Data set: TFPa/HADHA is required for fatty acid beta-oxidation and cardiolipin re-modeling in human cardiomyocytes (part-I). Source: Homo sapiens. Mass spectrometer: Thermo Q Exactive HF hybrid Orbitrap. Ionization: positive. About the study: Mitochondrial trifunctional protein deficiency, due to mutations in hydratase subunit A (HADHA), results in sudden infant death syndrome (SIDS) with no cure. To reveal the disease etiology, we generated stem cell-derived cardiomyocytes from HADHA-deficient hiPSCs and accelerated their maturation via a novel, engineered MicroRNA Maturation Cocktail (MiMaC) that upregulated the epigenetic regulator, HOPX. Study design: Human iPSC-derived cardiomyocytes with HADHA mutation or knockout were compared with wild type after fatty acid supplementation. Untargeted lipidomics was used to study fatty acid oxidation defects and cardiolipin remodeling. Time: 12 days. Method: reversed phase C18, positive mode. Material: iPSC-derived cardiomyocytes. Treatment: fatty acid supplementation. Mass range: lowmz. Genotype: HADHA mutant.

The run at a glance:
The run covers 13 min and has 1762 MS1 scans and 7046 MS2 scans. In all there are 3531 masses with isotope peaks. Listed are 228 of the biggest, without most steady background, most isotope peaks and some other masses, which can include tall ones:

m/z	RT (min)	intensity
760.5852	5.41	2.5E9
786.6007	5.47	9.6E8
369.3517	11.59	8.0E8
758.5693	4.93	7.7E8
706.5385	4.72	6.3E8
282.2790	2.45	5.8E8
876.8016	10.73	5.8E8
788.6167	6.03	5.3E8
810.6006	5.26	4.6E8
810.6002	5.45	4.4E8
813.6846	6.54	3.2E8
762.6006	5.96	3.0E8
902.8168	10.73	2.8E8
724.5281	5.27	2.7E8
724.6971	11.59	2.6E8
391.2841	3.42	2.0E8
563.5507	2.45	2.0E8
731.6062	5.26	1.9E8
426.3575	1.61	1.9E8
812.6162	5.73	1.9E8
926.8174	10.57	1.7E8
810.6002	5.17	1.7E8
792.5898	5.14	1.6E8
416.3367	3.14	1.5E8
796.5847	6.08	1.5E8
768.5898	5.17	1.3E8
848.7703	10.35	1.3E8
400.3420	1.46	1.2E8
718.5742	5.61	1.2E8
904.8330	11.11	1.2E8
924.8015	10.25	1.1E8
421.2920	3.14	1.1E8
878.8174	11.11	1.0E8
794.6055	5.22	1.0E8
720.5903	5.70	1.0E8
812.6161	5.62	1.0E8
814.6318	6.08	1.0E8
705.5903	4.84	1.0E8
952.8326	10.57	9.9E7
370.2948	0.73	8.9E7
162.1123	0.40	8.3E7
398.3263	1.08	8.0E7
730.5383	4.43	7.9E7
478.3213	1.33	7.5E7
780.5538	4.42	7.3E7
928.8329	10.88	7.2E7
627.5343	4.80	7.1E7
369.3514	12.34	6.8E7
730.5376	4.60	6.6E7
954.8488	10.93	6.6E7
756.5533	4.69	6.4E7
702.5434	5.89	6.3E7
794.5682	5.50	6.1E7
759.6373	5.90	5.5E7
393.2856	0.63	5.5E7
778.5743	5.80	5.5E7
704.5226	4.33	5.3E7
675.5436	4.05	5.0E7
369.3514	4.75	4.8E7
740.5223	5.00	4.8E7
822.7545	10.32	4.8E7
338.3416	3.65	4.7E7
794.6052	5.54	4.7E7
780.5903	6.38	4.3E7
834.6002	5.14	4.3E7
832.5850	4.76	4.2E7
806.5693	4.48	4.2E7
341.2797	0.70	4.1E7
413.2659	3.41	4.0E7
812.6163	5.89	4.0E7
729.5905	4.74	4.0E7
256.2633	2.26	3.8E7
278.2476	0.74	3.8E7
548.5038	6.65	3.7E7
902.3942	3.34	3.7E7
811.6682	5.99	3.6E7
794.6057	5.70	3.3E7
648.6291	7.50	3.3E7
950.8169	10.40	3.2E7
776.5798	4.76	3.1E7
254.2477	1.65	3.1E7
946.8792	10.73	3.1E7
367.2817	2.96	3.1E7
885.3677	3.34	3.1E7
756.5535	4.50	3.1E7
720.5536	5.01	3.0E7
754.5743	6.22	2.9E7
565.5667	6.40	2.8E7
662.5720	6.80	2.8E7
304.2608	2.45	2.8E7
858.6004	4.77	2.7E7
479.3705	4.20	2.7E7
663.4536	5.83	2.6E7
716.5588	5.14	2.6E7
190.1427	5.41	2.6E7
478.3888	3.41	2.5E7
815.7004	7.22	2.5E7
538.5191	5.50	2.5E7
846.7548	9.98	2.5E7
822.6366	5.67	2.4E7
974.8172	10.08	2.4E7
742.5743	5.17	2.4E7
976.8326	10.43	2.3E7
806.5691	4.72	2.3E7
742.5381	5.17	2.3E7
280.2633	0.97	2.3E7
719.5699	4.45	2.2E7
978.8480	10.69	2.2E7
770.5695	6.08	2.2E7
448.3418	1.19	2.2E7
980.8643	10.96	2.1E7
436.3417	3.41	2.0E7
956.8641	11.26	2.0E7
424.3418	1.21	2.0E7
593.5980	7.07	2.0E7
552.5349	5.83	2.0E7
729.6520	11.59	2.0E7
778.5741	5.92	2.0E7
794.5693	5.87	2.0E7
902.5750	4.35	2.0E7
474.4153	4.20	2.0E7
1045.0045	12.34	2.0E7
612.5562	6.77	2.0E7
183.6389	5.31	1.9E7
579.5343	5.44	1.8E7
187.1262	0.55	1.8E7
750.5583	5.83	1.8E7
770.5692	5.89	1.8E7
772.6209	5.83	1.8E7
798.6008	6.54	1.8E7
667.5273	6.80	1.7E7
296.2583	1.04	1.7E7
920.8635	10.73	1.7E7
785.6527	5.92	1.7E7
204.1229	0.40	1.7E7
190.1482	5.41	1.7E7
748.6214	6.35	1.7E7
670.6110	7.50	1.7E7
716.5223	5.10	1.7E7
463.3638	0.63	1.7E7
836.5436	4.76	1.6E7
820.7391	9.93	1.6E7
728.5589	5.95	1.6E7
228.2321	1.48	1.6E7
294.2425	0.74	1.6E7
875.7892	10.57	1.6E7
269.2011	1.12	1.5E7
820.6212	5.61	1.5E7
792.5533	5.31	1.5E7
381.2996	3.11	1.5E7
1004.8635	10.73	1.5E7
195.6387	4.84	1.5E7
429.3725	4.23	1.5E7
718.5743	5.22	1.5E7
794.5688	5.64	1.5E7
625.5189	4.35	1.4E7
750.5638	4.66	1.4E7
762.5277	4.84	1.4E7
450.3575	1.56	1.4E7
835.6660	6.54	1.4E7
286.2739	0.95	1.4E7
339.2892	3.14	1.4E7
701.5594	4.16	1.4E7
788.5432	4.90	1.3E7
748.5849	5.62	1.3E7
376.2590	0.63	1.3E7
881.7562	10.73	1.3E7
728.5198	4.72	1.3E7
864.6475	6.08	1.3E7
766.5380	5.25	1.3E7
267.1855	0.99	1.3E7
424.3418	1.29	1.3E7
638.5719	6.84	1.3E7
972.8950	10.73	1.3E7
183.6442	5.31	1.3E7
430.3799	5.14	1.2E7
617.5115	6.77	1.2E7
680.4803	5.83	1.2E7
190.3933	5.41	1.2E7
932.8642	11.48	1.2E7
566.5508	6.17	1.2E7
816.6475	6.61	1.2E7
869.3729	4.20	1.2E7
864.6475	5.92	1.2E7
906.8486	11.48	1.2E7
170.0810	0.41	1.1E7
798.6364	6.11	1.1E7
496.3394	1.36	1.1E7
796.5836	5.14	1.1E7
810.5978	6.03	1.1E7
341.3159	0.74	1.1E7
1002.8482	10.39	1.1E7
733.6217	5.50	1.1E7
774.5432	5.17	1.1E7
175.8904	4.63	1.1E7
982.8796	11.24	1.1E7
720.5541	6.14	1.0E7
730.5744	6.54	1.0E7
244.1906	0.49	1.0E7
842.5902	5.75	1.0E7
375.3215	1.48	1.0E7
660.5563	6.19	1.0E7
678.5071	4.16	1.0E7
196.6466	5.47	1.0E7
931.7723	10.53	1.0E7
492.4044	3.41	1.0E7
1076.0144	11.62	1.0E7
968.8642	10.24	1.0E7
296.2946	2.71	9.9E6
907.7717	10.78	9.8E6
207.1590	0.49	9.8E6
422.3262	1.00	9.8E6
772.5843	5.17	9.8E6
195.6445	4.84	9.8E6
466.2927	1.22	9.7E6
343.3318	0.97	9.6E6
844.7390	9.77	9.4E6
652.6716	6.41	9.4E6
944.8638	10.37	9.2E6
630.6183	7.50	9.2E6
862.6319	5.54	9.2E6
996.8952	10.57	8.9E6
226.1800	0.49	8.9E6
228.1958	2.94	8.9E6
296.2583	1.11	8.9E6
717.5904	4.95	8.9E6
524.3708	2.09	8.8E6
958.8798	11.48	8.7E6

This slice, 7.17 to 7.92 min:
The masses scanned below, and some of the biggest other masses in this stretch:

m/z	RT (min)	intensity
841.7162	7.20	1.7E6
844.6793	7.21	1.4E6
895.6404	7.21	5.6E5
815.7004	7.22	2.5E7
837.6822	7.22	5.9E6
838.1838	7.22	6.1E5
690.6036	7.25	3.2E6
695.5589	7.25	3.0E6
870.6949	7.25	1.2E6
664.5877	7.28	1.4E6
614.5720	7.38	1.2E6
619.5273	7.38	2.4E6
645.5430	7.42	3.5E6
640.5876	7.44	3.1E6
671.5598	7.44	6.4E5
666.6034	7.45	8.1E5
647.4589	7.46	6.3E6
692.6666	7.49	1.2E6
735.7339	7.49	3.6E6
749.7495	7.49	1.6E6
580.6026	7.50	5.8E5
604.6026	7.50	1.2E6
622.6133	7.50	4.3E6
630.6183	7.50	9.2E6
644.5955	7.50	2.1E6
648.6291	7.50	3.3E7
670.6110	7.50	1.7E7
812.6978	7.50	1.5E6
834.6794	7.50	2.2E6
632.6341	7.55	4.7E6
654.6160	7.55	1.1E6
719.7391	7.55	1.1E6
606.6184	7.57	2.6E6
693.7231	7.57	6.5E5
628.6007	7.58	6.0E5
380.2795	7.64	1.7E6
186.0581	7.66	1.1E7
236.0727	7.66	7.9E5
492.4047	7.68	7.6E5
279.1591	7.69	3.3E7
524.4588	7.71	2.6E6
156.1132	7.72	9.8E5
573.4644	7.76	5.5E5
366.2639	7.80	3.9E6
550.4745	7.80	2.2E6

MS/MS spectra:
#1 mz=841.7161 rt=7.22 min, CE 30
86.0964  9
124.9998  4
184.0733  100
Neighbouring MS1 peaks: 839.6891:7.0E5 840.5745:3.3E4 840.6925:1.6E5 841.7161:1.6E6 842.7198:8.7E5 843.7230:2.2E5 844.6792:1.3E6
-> [M+H]+ of SM 44:2;O2, C49H97N2O6P. Estimated probability 0.97.
Annotated peaks: 86.0964 C5H12N+; 124.9998 C2H6O4P+; 184.0733 C5H15NO4P+

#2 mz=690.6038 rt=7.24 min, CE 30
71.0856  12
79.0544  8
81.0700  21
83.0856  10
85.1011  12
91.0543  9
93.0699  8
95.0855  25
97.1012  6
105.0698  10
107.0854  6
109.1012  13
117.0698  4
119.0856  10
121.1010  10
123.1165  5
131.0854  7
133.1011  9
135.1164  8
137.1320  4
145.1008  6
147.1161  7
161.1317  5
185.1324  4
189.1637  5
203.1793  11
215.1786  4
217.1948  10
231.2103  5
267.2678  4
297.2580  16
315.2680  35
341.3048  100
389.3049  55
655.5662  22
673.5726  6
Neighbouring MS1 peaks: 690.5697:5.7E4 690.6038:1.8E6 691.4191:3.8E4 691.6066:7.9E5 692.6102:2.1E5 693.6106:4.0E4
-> Lipid: DG 18:0_22:4 (C43H76O5, [M+NH4]+).
Annotated peaks: 71.0856 C5H11+; 79.0544 C6H7+; 81.0700 C6H9+; 83.0856 C6H11+; 85.1011 C6H13+; 91.0543 C7H7+; 93.0699 C7H9+; 95.0855 C7H11+; 97.1012 C7H13+; 105.0698 C8H9+; 107.0854 C8H11+; 109.1012 C8H13+; 119.0856 C9H11+; 121.1010 C9H13+; 123.1165 C9H15+; 131.0854 C10H11+; 133.1011 C10H13+; 135.1164 C10H15+; 137.1320 C10H17+; 145.1008 C11H13+; 147.1161 C11H15+; 161.1317 C12H17+; 185.1324 C14H17+; 189.1637 C14H21+; 203.1793 C15H23+; 217.1948 C16H25+; 231.2103 C17H27+; 297.2580 C22H33+; 315.2680 C22H35O+; 341.3048 C21H41O3+; 389.3049 C25H41O3+; 655.5662 C43H75O4+

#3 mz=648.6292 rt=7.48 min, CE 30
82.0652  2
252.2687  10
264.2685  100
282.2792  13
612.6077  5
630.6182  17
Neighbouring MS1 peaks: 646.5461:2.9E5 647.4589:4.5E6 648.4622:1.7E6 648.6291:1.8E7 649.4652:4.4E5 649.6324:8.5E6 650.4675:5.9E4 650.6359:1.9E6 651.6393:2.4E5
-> Level 3: Cer 18:1;O2/24:1 | C42H81NO3 | [M+H]+.
Annotated peaks: 252.2687 C17H34N+; 264.2685 C18H34N+; 282.2792 C18H36NO+; 612.6077 C42H78NO+; 630.6182 C42H80NO2+

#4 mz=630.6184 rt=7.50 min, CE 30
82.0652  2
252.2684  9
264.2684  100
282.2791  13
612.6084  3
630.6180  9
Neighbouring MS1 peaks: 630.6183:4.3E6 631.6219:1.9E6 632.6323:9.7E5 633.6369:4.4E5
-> Appears at about the same time as scan 3, and together they fit one molecule, C42H81NO3, as [M+H]+ there and [M+H-H2O]+ here. So this ion is probably C42H80NO2+.
Annotated peaks: 252.2684 C17H34N+; 264.2684 C18H34N+; 282.2791 C18H36NO+; 630.6180 C42H80NO2+ precursor

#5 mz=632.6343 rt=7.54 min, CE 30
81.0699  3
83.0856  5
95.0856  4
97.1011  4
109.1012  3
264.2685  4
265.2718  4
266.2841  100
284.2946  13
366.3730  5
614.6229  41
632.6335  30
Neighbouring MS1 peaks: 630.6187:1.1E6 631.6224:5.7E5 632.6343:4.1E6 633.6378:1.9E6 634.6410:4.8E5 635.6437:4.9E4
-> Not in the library, but it fragments like Cer 42:1;O2 offset by -18.0106 = -H2O. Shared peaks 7, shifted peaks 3. That gives C42H82NO2+. Treat the relationship as a lead only.
Annotated peaks: 95.0856 C7H11+; 97.1011 C7H13+; 109.1012 C8H13+; 266.2841 C18H36N+; 284.2946 C18H38NO+; 366.3730 C24H48NO+; 614.6229 C42H80NO+; 632.6335 C42H82NO2+ precursor

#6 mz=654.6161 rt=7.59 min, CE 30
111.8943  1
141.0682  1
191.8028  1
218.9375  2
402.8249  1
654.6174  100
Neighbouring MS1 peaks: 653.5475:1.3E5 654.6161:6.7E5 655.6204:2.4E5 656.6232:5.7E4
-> Composition C42H81NNaO2+; not identified further. This ion alone may not settle the call.

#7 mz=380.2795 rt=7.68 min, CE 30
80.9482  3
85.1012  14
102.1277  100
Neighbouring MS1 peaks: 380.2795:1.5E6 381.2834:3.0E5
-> Ion formula probably C22H38NO4+. Estimated probability 0.82.
Annotated peaks: 85.1012 C6H13+; 102.1277 C6H16N+

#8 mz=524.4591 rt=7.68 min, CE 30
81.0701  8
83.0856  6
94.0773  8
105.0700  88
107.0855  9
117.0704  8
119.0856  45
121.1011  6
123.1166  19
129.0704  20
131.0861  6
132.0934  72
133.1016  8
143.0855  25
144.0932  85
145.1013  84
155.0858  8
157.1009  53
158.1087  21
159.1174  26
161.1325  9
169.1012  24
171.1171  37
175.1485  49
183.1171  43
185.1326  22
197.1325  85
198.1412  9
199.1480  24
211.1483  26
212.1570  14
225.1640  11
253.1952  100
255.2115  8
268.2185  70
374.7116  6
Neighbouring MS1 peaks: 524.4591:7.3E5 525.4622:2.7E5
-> Small ions: 171.1171 C13H15+, 169.1012 C13H13+, 161.1325 C12H17+, 157.1009 C12H13+, 155.0858 C12H11+, 145.1013 C11H13+, 143.0855 C11H11+, 133.1016 C10H13+, 123.1166 C9H15+, 121.1011 C9H13+, 119.0856 C9H11+, 107.0855 C8H11+, 105.0700 C8H9+, 83.0856 C6H11+, 81.0701 C6H9+. Ranked ion formulas (unconfirmed): C32H63NO2P+ 0.23. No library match.

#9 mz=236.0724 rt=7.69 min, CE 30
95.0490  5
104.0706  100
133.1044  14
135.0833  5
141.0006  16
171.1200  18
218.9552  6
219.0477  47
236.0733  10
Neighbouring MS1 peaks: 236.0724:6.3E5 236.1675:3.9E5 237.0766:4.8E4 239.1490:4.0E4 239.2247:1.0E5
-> Small ions: 104.0706 C4H10NO2+, 95.0490 C6H7O+. Formula: undetermined. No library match.

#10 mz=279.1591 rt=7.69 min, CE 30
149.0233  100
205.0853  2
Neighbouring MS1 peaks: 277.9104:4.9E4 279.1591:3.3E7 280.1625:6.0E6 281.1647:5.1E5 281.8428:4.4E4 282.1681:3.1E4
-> Tentatively Dibutyl phthalate, CCCCOC(=O)c1ccccc1C(=O)OCCCC or a related isomer (C16H22O4, [M+H]+). Estimated probability 0.57. Likely class: Benzene and substituted derivatives.
Annotated peaks: 149.0233 C8H5O3+
Ranked candidates for C16H22O4 [M+H]+: Dibutyl phthalate, CCCCOC(=O)c1ccccc1C(=O)OCCCC: 0.44; Diisobutyl phthalate, CC(C)COC(=O)c1ccccc1C(=O)OCC(C)C: 0.06; Octyl hydrogen phthalate, CCCCCCCCOC(=O)c1ccccc1C(=O)O: 0.05; something else: 0.45

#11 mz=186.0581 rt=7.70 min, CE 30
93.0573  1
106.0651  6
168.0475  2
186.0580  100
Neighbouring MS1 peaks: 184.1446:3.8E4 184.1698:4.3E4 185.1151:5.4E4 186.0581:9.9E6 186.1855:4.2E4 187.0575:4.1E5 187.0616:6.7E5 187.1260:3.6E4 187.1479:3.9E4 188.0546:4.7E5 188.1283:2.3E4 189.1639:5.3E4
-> Ion formula probably C8H12NO2S+. This spectrum alone may not be enough to confirm it. Estimated probability 0.82.
Annotated peaks: 93.0573 C6H7N+•; 106.0651 C7H8N+; 168.0475 C8H10NOS+; 186.0580 C8H12NO2S+ precursor

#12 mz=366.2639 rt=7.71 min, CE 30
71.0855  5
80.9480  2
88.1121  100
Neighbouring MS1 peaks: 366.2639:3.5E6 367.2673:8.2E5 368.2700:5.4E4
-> Ion formula probably C21H36NO4+. Estimated probability 0.74.
Annotated peaks: 71.0855 C5H11+; 88.1121 C5H14N+

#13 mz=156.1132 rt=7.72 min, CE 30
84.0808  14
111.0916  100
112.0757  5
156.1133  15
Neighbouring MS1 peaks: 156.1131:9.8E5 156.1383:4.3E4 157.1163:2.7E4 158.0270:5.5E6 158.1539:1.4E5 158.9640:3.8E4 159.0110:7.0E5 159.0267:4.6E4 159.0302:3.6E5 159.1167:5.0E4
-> Ion C7H14N3O+, likely [M+H]+ of C7H13N3O; structure open. Estimated probability 0.71.
Annotated peaks: 84.0808 C5H10N+; 111.0916 C6H11N2+; 112.0757 C6H10NO+; 156.1133 C7H14N3O+ precursor

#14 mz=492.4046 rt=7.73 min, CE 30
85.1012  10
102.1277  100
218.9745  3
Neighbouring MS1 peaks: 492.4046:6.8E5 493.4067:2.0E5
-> Ion formula probably C30H54NO4+. Estimated probability 0.69.
Annotated peaks: 85.1012 C6H13+; 102.1277 C6H16N+

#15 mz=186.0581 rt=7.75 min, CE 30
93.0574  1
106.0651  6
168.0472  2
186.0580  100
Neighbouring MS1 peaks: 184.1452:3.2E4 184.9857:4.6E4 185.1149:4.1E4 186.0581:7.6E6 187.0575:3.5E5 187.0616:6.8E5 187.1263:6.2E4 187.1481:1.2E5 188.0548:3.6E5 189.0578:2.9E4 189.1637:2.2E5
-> Ion formula probably C8H12NO2S+. This spectrum alone may not be enough to confirm it. Estimated probability 0.76.
Annotated peaks: 93.0574 C6H7N+•; 106.0651 C7H8N+; 168.0472 C8H10NOS+; 186.0580 C8H12NO2S+ precursor

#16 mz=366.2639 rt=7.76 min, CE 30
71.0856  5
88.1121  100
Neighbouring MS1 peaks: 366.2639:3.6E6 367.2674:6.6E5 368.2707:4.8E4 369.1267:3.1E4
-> Ion formula probably C21H36NO4+. Estimated probability 0.74.
Annotated peaks: 71.0856 C5H11+; 88.1121 C5H14N+

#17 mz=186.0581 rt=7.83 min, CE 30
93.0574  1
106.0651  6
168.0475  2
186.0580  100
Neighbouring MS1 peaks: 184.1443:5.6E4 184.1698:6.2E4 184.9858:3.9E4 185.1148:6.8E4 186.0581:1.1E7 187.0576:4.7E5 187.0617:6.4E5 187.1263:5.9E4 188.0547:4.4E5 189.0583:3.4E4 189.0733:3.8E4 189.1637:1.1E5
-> Ion formula probably C8H12NO2S+. This spectrum alone may not be enough to confirm it. Estimated probability 0.82.
Annotated peaks: 93.0574 C6H7N+•; 106.0651 C7H8N+; 168.0475 C8H10NOS+; 186.0580 C8H12NO2S+ precursor

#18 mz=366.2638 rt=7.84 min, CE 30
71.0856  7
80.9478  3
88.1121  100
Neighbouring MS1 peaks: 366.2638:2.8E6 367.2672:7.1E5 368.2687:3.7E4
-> Ion formula probably C21H36NO4+. Estimated probability 0.74.
Annotated peaks: 71.0856 C5H11+; 88.1121 C5H14N+

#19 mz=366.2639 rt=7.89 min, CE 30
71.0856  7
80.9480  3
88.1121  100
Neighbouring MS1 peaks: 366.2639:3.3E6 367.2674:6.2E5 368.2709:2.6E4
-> Ion formula probably C21H36NO4+. Estimated probability 0.74.
Annotated peaks: 71.0856 C5H11+; 88.1121 C5H14N+

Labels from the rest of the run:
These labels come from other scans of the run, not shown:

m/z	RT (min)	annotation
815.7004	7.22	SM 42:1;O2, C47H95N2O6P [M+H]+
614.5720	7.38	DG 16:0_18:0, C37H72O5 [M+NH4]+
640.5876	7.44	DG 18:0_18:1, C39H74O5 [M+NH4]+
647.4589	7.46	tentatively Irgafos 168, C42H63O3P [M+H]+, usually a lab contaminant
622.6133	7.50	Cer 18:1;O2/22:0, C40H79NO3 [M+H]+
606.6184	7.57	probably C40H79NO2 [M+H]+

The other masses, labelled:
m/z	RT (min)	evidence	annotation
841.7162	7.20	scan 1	SM 44:2;O2, C49H97N2O6P [M+H]+
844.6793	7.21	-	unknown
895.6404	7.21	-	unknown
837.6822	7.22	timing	probably [M+Na]+ of the molecule that gives 815.7004 (SM 42:1;O2)
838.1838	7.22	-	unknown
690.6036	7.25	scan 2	DG 18:0_22:4, C43H76O5 [M+NH4]+
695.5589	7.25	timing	probably [M+Na]+ of the molecule that gives 690.6036 (DG 18:0_22:4)
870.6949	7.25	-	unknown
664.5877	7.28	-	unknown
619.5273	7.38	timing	probably [M+Na]+ of the molecule that gives 614.5720 (DG 16:0_18:0)
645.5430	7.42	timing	probably [M+Na]+ of the molecule that gives 640.5876 (DG 18:0_18:1)
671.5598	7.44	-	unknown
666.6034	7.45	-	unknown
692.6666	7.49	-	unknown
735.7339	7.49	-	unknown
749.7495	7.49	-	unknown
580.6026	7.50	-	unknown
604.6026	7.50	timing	probably [M+H-H2O]+ of the molecule that gives 622.6133 (Cer 18:1;O2/22:0)
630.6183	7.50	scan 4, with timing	probably [M+H-H2O]+ of the molecule that gives 648.6291 (Cer 18:1;O2/24:1)
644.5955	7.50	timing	probably [M+Na]+ of the molecule that gives 622.6133 (Cer 18:1;O2/22:0)
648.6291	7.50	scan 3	Cer 18:1;O2/24:1, C42H81NO3 [M+H]+
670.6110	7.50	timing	probably [M+Na]+ of the molecule that gives 648.6291 (Cer 18:1;O2/24:1)
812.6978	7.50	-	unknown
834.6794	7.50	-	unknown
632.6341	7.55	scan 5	C42H82NO2+
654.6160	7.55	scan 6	probably C42H81NNaO2+
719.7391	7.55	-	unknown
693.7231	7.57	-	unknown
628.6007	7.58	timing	probably [M+Na]+ of the molecule that gives 606.6184 (C40H79NO2)
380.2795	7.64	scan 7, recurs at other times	tentatively C22H38NO4+ (perhaps background, or a peak's tail)
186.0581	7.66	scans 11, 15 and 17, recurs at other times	tentatively C8H12NO2S+ (perhaps background, or a peak's tail)
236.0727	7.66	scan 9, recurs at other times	unknown (perhaps background, or a peak's tail)
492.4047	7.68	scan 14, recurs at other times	tentatively C30H54NO4+ (perhaps background, or a peak's tail)
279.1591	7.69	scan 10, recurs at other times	tentatively Dibutyl phthalate or an isomer, C16H22O4 [M+H]+, usually a lab contaminant (perhaps background, or a peak's tail)
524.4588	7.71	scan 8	unknown
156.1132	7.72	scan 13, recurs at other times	probably C7H13N3O [M+H]+ (perhaps background, or a peak's tail)
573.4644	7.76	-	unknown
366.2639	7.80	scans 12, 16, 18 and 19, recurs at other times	tentatively C21H36NO4+ (perhaps background, or a peak's tail)
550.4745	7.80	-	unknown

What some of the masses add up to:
- At 7.22 min, 2 masses probably come from one molecule, SM 42:1;O2 (C47H95N2O6P): 815.7004 [M+H]+ and 837.6822 [M+Na]+.
- At 7.25 min, 2 masses probably come from one molecule, DG 18:0_22:4 (C43H76O5): 690.6036 [M+NH4]+ and 695.5589 [M+Na]+.
- At 7.38 min, 2 masses probably come from one molecule, DG 16:0_18:0 (C37H72O5): 614.5720 [M+NH4]+ and 619.5273 [M+Na]+.
- At 7.44 min, 2 masses probably come from one molecule, DG 18:0_18:1 (C39H74O5): 640.5876 [M+NH4]+ and 645.5430 [M+Na]+.
- At 7.50 min, 3 masses probably come from one molecule, Cer 18:1;O2/24:1 (C42H81NO3): 648.6291 [M+H]+, 670.6110 [M+Na]+ and 630.6183 [M+H-H2O]+.
- At 7.50 min, 3 masses probably come from one molecule, Cer 18:1;O2/22:0 (C40H79NO3): 622.6133 [M+H]+, 644.5955 [M+Na]+ and 604.6026 [M+H-H2O]+.
- At 7.57 min, 2 masses probably come from one molecule, C40H79NO2: 606.6184 [M+H]+ and 628.6007 [M+Na]+.